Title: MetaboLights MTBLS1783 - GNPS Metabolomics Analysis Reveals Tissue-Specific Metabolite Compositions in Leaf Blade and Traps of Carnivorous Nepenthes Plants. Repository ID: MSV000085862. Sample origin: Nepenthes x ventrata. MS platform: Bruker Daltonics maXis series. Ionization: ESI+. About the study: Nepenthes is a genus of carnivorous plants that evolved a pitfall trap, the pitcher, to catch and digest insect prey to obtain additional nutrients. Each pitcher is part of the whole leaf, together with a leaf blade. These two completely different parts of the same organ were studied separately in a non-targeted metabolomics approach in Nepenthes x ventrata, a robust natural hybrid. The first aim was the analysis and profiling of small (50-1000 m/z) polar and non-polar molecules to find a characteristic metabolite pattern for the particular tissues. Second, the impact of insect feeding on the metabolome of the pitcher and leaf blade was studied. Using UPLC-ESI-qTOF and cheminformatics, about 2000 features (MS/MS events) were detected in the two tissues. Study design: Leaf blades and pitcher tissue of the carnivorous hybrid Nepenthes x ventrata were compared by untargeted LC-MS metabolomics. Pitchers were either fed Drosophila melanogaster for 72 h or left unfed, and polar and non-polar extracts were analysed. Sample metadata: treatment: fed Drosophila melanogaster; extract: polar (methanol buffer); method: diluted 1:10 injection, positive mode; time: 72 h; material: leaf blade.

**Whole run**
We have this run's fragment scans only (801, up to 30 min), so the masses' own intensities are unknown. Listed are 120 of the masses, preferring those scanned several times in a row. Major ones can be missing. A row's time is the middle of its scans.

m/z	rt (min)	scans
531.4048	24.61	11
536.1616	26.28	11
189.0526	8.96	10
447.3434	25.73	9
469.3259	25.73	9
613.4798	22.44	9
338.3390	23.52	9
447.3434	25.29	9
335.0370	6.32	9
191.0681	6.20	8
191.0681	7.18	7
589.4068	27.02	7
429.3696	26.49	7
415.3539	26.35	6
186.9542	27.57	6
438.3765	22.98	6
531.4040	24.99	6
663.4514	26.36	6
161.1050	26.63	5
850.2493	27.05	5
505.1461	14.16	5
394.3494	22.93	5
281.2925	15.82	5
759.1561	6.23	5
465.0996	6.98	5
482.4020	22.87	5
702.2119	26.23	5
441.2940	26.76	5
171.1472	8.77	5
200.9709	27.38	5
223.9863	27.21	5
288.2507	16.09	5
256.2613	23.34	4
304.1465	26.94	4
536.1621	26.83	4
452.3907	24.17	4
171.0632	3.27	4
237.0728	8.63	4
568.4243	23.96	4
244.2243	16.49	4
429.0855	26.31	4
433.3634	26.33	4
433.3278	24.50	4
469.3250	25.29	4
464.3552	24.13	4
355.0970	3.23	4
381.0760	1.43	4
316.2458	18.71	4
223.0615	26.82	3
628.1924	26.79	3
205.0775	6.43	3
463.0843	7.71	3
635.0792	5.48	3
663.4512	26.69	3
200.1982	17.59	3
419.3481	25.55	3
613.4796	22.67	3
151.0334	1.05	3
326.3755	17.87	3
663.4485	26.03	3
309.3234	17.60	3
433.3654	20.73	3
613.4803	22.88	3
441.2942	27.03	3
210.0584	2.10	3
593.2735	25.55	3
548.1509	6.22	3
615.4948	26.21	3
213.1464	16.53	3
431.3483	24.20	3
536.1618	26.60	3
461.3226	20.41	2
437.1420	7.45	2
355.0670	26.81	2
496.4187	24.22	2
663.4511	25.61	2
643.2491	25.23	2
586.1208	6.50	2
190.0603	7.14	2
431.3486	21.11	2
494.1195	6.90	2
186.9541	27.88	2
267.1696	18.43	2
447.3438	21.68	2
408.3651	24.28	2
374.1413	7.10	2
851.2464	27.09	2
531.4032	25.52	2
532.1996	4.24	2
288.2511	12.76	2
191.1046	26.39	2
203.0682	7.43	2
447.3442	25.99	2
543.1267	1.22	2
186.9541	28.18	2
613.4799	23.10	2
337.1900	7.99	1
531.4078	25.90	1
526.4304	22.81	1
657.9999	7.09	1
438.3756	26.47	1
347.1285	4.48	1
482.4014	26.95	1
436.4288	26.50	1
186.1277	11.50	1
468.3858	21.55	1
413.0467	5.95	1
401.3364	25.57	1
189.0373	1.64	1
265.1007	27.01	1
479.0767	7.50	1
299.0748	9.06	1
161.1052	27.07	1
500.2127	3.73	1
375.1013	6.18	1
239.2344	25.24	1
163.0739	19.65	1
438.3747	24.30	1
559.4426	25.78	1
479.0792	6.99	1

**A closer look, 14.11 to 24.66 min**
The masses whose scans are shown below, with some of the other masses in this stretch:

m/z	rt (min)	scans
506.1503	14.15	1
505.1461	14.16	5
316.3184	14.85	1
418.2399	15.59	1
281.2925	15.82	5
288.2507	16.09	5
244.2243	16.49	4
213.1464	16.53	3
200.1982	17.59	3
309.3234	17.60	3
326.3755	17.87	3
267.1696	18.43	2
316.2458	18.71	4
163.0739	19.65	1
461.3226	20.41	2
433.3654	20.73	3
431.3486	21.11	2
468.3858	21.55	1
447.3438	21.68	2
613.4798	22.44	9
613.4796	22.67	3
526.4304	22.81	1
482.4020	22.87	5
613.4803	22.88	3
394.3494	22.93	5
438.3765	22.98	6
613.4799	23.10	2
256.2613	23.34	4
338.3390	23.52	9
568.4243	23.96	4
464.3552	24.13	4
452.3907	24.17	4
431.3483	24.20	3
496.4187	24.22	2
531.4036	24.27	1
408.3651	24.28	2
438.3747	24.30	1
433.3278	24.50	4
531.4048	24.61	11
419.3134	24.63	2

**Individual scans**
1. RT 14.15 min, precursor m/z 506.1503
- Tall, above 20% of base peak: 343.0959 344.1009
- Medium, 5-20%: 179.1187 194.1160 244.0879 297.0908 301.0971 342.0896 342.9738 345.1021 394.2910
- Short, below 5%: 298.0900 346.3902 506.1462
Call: Formula candidates: C31H25NO4P+, score 0.61. The first would be C31H24NO4P as [M+H]+.

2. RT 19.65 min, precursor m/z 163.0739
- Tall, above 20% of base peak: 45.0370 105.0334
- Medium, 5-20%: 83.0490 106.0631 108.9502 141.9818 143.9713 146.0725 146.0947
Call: C10H11O2+; most likely C10H10O2 as [M+H]+. No structure assigned.
Structure candidates for C10H10O2 [M+H]+, most likely first: Benzoylacetone, CC(=O)CC(=O)c1ccccc1 (0.28); Allyl benzoate, C=CCOC(=O)c1ccccc1 (0.07); 3-methyl-2,4-benzodioxepine, CC1OC=c2ccccc2=CO1 (0.06); other (0.59)
Fragment ions: 83.0490 = C5H7O+ loss of C5H4O; 105.0334 = C7H5O+ loss of C3H6O

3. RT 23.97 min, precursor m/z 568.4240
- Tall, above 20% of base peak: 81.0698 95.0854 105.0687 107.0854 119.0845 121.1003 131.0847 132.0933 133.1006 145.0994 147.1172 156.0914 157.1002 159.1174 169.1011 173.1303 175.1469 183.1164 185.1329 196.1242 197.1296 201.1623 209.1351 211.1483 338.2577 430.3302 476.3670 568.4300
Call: Low-mass fragments fit 169.1011 C13H13+, 159.1174 C12H15+, 147.1172 C11H15+, 133.1006 C10H13+, 107.0854 C8H11+, 95.0854 C7H11+, 81.0698 C6H9+.

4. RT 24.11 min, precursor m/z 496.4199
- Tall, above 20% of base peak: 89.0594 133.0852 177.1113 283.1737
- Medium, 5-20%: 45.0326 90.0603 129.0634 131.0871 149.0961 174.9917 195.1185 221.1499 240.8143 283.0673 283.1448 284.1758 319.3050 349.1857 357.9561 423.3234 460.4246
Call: Ion formula probably C26H58NO7+. A better scan would help confirm this.
Structure candidates for C26H54O7 [M+NH4]+, most likely first: 3,6,9,12,15,18-Hexaoxadotriacontan-1-ol, CCCCCCCCCCCCCCOCCOCCOCCOCCOCCOCCO (0.25); other (0.75)
Fragment ions: 45.0326 = C2H5O+; 149.0961 = C10H13O+; 283.1737 = C12H27O7+

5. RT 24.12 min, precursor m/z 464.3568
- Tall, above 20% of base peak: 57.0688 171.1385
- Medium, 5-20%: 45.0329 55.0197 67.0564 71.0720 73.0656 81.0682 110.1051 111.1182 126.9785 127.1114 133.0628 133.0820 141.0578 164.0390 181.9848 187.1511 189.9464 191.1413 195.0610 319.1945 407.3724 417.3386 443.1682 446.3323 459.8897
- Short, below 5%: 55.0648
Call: [M+NH4]+ of C24H46O7; a weak lead is Tetraethylene glycol di(2-ethylhexanoate), CCCCC(CC)C(=O)OCCOCCOCCOCCOC(=O)C(CC)CCCC or something close to it.
Structure candidates for C24H46O7 [M+NH4]+, most likely first: Tetraethylene glycol di(2-ethylhexanoate), CCCCC(CC)C(=O)OCCOCCOCCOCCOC(=O)C(CC)CCCC (0.44); CC(C)CCCCC(=O)OCCOCCOCCOCCOC(=O)CCCCC(C)C (0.08); CCCCCCCC(=O)OCCOCCOCCOCCOC(=O)C(CC)CCCC (0.07); 2-[2-[2-(2-octanoyloxyethoxy)ethoxy]ethoxy]ethyl octanoate, CCCCCCCC(=O)OCCOCCOCCOCCOC(=O)CCCCCCC (0.07); other (0.34)
Fragment ions: 45.0329 = C2H5O+; 57.0688 = C4H9+; 73.0656 = C4H9O+; 127.1114 = C8H15O+; 171.1385 = C10H19O2+; 191.1413 = C13H19O+

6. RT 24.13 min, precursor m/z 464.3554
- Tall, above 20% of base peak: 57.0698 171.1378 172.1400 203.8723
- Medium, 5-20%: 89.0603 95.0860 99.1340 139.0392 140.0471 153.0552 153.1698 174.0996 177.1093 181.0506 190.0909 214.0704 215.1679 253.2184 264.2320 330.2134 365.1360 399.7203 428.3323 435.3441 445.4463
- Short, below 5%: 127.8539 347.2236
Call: Ion formula probably C24H50NO7+.
Fragment ions: 57.0698 = C4H9+; 95.0860 = C7H11+; 139.0392 = C7H7O3+; 153.0552 = C8H9O3+; 171.1378 = C10H19O2+

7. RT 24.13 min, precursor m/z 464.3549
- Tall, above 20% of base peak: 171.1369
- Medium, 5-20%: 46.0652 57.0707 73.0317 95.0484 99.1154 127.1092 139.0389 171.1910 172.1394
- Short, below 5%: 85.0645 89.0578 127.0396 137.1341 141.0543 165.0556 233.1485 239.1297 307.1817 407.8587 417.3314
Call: [M+NH4]+ of C24H46O7; best candidate, uncertain: Tetraethylene glycol di(2-ethylhexanoate), CCCCC(CC)C(=O)OCCOCCOCCOCCOC(=O)C(CC)CCCC.
Structure candidates for C24H46O7 [M+NH4]+, most likely first: Tetraethylene glycol di(2-ethylhexanoate), CCCCC(CC)C(=O)OCCOCCOCCOCCOC(=O)C(CC)CCCC (0.62); other (0.38)
Fragment ions: 57.0707 = C4H9+; 95.0484 = C6H7O+; 99.1154 = C7H15+; 139.0389 = C7H7O3+; 171.1369 = C10H19O2+

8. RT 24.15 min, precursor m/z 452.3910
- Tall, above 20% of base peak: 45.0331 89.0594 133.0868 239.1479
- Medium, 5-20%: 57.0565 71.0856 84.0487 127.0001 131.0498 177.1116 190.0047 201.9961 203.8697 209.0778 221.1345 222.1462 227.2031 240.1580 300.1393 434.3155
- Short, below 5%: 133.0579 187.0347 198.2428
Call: Ion formula probably C24H54NO6+. A better scan would help confirm this.
Structure candidates for C24H50O6 [M+NH4]+, most likely first: CCCCCCCCCCCCCCOCCOCCOCCOCCOCCO (0.27); CCCCCCCOCCOCCOCCOCCOCCOCCCCCCC (0.06); other (0.67)
Fragment ions: 45.0331 = C2H5O+; 71.0856 = C5H11+; 239.1479 = C10H23O6+

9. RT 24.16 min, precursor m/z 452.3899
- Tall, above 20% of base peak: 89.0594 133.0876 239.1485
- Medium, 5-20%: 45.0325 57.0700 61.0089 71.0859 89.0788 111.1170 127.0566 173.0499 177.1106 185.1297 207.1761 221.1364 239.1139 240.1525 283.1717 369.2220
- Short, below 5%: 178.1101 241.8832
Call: Ion formula probably C24H54NO6+. A better scan would help confirm this.
Fragment ions: 45.0325 = C2H5O+; 57.0700 = C4H9+; 71.0859 = C5H11+; 111.1170 = C8H15+; 239.1485 = C10H23O6+

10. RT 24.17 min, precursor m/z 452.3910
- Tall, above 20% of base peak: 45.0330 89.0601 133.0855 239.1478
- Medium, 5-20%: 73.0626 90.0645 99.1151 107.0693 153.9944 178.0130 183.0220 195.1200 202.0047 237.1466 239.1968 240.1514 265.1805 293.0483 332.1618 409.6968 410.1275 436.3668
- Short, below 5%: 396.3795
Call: Ion formula probably C24H54NO6+. A better scan would help confirm this.
Structure candidates for C24H50O6 [M+NH4]+, most likely first: CCCCCCCCCCCCCCOCCOCCOCCOCCOCCO (0.27); CCCCCCCOCCOCCOCCOCCOCCOCCCCCCC (0.06); other (0.67)
Fragment ions: 45.0330 = C2H5O+; 107.0693 = C4H11O3+; 239.1478 = C10H23O6+

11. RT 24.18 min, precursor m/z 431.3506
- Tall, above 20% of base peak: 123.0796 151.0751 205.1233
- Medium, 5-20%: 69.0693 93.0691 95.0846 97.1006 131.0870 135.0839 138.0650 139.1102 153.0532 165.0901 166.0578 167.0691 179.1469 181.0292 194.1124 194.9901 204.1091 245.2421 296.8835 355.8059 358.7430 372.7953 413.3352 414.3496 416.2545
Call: C28H47O3+; most likely C28H46O3 as [M+H]+. No structure assigned.
Structure candidates for C28H46O3 [M+H]+, most likely first: CC(=CCC1=C(O)C(C)=C(C)C(=O)C1=O)CCCC(C)CCCC(C)CCCC(C)C (0.18); CC(=CC(O)C1=CC(=O)C(C)=C(C)C1=O)CCCC(C)CCCC(C)CCCC(C)C (0.05); Cc1c(O)cc2c(c1C)OC(C)(CCCC(C)CCCC(C)CCC1OC1(C)C)CC2 (in silico) (0.04); CC(=CCC1=CC(=O)C(C)=C(C)C1=O)CCCC(C)CCCC(C)CCCC(C)CO (in silico) (0.04); other (0.69)
Fragment ions: 69.0693 = C5H9+; 93.0691 = C7H9+; 95.0846 = C7H11+; 97.1006 = C7H13+; 123.0796 = C8H11O+; 139.1102 = C9H15O+; 151.0751 = C9H11O2+; 153.0532 = C8H9O3+; 165.0901 = C10H13O2+; 167.0691 = C9H11O3+; 205.1233 = C13H17O2+

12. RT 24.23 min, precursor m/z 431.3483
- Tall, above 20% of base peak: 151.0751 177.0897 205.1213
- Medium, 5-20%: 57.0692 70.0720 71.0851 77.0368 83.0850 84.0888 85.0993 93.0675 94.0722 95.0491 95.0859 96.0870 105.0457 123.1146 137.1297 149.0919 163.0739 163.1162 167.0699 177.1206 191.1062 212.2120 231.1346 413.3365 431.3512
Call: Ion formula probably C28H47O3+. A better scan would help confirm this.
Fragment ions: 57.0692 = C4H9+; 71.0851 = C5H11+; 83.0850 = C6H11+; 95.0491 = C6H7O+; 95.0859 = C7H11+; 151.0751 = C9H11O2+; 163.0739 = C10H11O2+; 167.0699 = C9H11O3+; 177.0897 = C11H13O2+; 191.1062 = C12H15O2+; 205.1213 = C13H17O2+; 431.3512 = C28H47O3+ precursor

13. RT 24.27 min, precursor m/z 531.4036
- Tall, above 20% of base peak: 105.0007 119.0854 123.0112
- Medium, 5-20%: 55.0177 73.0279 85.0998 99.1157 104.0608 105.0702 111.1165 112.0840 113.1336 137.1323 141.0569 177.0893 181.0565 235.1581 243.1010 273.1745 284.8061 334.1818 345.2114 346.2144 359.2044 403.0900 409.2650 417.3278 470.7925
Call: [M+H]+ of C30H58O5S; a weak lead is Didodecyl 3,3'-sulphinylbispropionate, CCCCCCCCCCCCOC(=O)CC[S+]([O-])CCC(=O)OCCCCCCCCCCCC or something close to it.
Fragment ions: 55.0177 = C3H3O+; 73.0279 = C3H5O2+; 85.0998 = C6H13+; 99.1157 = C7H15+; 105.0007 = C3H5O2S+; 105.0702 = C8H9+; 111.1165 = C8H15+; 119.0854 = C9H11+; 123.0112 = C3H7O3S+; 137.1323 = C10H17+; 177.0893 = C11H13O2+; 345.2114 = C18H33O4S+

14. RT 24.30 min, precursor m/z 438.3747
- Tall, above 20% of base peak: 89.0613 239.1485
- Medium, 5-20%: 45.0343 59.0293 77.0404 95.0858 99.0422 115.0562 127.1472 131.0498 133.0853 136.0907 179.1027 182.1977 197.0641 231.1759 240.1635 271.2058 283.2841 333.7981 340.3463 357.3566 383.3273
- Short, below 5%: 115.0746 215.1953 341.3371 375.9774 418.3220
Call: Low-mass fragments fit 127.1472 C9H19+, 95.0858 C7H11+, 45.0343 C2H5O+.

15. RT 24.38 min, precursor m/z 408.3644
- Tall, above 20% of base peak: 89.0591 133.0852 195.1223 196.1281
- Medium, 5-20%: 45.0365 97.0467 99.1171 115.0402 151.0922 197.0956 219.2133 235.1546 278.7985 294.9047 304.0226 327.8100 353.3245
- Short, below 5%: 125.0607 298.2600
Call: [M+NH4]+ of C22H46O5; a weak lead is 2-[2-[2-(2-tetradecoxyethoxy)ethoxy]ethoxy]ethanol, CCCCCCCCCCCCCCOCCOCCOCCOCCO or something close to it. A better scan would help confirm this.
Fragment ions: 99.1171 = C7H15+; 125.0607 = C7H9O2+; 195.1223 = C8H19O5+

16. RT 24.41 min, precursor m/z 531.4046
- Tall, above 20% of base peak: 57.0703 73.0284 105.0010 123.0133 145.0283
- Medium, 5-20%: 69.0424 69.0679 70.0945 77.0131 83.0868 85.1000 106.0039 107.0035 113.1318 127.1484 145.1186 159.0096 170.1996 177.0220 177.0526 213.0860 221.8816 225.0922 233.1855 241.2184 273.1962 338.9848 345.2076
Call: C30H59O5S+; most likely C30H58O5S as [M+H]+. No structure assigned.
Structure candidates for C30H58O5S [M+H]+, most likely first: Didodecyl 3,3'-sulphinylbispropionate, CCCCCCCCCCCCOC(=O)CC[S+]([O-])CCC(=O)OCCCCCCCCCCCC (0.39); other (0.61)
Fragment ions: 57.0703 = C4H9+; 73.0284 = C3H5O2+; 85.1000 = C6H13+; 105.0010 = C3H5O2S+; 113.1318 = C8H17+; 127.1484 = C9H19+; 159.0096 = C6H7O3S+; 177.0220 = C6H9O4S+; 345.2076 = C18H33O4S+

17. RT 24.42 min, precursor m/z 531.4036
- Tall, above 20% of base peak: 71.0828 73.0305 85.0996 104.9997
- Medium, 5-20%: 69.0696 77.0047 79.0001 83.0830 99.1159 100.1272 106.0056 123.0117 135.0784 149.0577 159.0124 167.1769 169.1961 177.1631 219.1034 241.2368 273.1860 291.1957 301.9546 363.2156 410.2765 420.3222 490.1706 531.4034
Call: C30H59O5S+; most likely C30H58O5S as [M+H]+. No structure assigned. Likely class: Carboxylic acids and derivatives.
Structure candidates for C30H58O5S [M+H]+, most likely first: Didodecyl 3,3'-sulphinylbispropionate, CCCCCCCCCCCCOC(=O)CC[S+]([O-])CCC(=O)OCCCCCCCCCCCC (0.22); CCCCCCCCCCCCOC(=O)CCSCC(O)C(=O)OCCCCCCCCCCCC (0.07); CCCCCCCCCCCCOC(=O)CCSCCC(=O)OCCCCCCC(O)CCCCC (0.07); other (0.64)
Fragment ions: 69.0696 = C5H9+; 77.0047 = C2H5OS+; 99.1159 = C7H15+; 104.9997 = C3H5O2S+; 123.0117 = C3H7O3S+; 169.1961 = C12H25+; 177.1631 = C13H21+; 219.1034 = C10H19O3S+; 291.1957 = C18H27O3+; 531.4034 = C30H59O5S+ precursor

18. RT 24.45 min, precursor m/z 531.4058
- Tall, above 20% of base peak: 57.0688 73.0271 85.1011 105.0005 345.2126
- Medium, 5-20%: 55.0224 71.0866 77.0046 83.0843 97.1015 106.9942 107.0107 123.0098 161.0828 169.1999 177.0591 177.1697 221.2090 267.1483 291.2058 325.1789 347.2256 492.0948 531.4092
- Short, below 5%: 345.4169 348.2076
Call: [M+H]+ of C30H58O5S; probably CCCCCCCCCCCCOC(=O)CCSCCC(=O)OCCCCCCC(O)CCCCC or a near isomer. Likely class: Carboxylic acids and derivatives.
Fragment ions: 57.0688 = C4H9+; 71.0866 = C5H11+; 73.0271 = C3H5O2+; 77.0046 = C2H5OS+; 83.0843 = C6H11+; 85.1011 = C6H13+; 97.1015 = C7H13+; 105.0005 = C3H5O2S+; 123.0098 = C3H7O3S+; 347.2256 = C18H35O4S+; 531.4092 = C30H59O5S+ precursor

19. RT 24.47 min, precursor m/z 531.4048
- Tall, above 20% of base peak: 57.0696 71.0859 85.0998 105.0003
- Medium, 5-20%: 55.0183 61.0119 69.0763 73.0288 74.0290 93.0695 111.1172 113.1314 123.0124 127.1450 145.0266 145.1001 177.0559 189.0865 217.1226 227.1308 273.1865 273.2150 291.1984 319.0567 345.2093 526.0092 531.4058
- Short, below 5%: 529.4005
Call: C30H59O5S+; most likely C30H58O5S as [M+H]+. No structure assigned.
Structure candidates for C30H58O5S [M+H]+, most likely first: Didodecyl 3,3'-sulphinylbispropionate, CCCCCCCCCCCCOC(=O)CC[S+]([O-])CCC(=O)OCCCCCCCCCCCC (0.22); CCCCCCCCCCCCOC(=O)CCSCCC(=O)OCCCCCCC(O)CCCCC (0.09); other (0.69)
Fragment ions: 55.0183 = C3H3O+; 57.0696 = C4H9+; 71.0859 = C5H11+; 73.0288 = C3H5O2+; 85.0998 = C6H13+; 93.0695 = C7H9+; 105.0003 = C3H5O2S+; 111.1172 = C8H15+; 113.1314 = C8H17+; 145.1001 = C11H13+; 217.1226 = C14H17O2+; 291.1984 = C15H31O3S+; 345.2093 = C18H33O4S+

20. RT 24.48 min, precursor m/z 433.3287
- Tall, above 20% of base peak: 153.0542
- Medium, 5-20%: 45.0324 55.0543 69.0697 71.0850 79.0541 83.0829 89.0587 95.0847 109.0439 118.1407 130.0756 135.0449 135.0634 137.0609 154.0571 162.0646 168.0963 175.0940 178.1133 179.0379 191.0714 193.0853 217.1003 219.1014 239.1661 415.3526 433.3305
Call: Ion formula probably C27H45O4+.
Fragment ions: 45.0324 = C2H5O+; 55.0543 = C4H7+; 69.0697 = C5H9+; 71.0850 = C5H11+; 79.0541 = C6H7+; 95.0847 = C7H11+; 135.0449 = C8H7O2+; 153.0542 = C8H9O3+; 193.0853 = C11H13O3+; 219.1014 = C13H15O3+; 433.3305 = C27H45O4+ precursor

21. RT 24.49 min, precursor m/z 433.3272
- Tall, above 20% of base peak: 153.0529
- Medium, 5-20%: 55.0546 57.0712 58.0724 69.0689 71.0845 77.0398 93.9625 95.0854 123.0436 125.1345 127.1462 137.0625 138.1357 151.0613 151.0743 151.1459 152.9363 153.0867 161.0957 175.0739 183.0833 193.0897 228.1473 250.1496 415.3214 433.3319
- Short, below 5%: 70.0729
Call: Ion formula probably C27H45O4+. A better scan would help confirm this. Some main peaks are unassigned, so the spectrum may be mixed.

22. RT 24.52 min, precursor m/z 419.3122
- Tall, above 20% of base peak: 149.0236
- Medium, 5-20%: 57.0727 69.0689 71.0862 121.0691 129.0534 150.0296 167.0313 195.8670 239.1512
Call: C26H43O4+; most likely C26H42O4 as [M+H]+. No structure assigned.
Structure candidates for C26H42O4 [M+H]+, most likely first: Diisononyl phthalate, CC(C)CCCCCCOC(=O)c1ccccc1C(=O)OCCCCCCC(C)C (0.27); other (0.73)
Fragment ions: 69.0689 = C5H9+; 71.0862 = C5H11+; 129.0534 = C6H9O3+; 149.0236 = C8H5O3+

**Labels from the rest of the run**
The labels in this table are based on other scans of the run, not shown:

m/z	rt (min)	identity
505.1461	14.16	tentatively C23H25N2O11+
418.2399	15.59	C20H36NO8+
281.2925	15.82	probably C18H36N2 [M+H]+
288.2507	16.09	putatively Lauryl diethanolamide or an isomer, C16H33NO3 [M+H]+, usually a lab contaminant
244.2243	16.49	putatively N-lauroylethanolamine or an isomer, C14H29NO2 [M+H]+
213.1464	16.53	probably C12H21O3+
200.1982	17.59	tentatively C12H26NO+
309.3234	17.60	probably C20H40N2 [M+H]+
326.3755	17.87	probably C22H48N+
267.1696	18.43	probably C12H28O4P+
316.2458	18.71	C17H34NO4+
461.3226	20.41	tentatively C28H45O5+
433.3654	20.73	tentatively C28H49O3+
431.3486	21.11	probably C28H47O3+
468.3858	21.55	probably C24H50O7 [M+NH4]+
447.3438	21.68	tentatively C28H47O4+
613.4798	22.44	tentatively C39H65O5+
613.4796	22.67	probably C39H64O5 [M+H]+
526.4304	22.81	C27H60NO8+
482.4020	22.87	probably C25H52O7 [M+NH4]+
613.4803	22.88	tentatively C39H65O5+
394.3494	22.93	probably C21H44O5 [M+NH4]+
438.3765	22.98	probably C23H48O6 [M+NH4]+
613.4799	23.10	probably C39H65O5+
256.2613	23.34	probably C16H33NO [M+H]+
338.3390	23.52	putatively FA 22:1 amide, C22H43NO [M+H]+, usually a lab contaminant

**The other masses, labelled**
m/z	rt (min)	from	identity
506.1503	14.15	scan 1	unassigned
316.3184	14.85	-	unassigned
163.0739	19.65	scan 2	probably C10H10O2 [M+H]+
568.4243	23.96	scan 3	unassigned
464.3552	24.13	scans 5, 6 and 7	tentatively Tetraethylene glycol di(2-ethylhexanoate) or an isomer, C24H46O7 [M+NH4]+, usually a lab contaminant
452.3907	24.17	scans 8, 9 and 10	tentatively C24H54NO6+
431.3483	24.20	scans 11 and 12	probably C28H46O3 [M+H]+
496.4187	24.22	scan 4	tentatively C26H58NO7+
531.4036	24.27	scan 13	tentatively Didodecyl 3,3'-sulphinylbispropionate or an isomer, C30H58O5S [M+H]+, usually a lab contaminant
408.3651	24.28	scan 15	tentatively 2-[2-[2-(2-tetradecoxyethoxy)ethoxy]ethoxy]ethanol or an isomer, C22H46O5 [M+NH4]+, usually a lab contaminant
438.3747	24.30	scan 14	unassigned
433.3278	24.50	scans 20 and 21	tentatively C27H45O4+
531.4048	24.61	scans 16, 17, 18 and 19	likely CCCCCCCCCCCCOC(=O)CCSCCC(=O)OCCCCCCC(O)CCCCC or an isomer, C30H58O5S [M+H]+, usually a lab contaminant
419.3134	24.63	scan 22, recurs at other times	probably C26H42O4 [M+H]+ (perhaps background, or a peak's tail)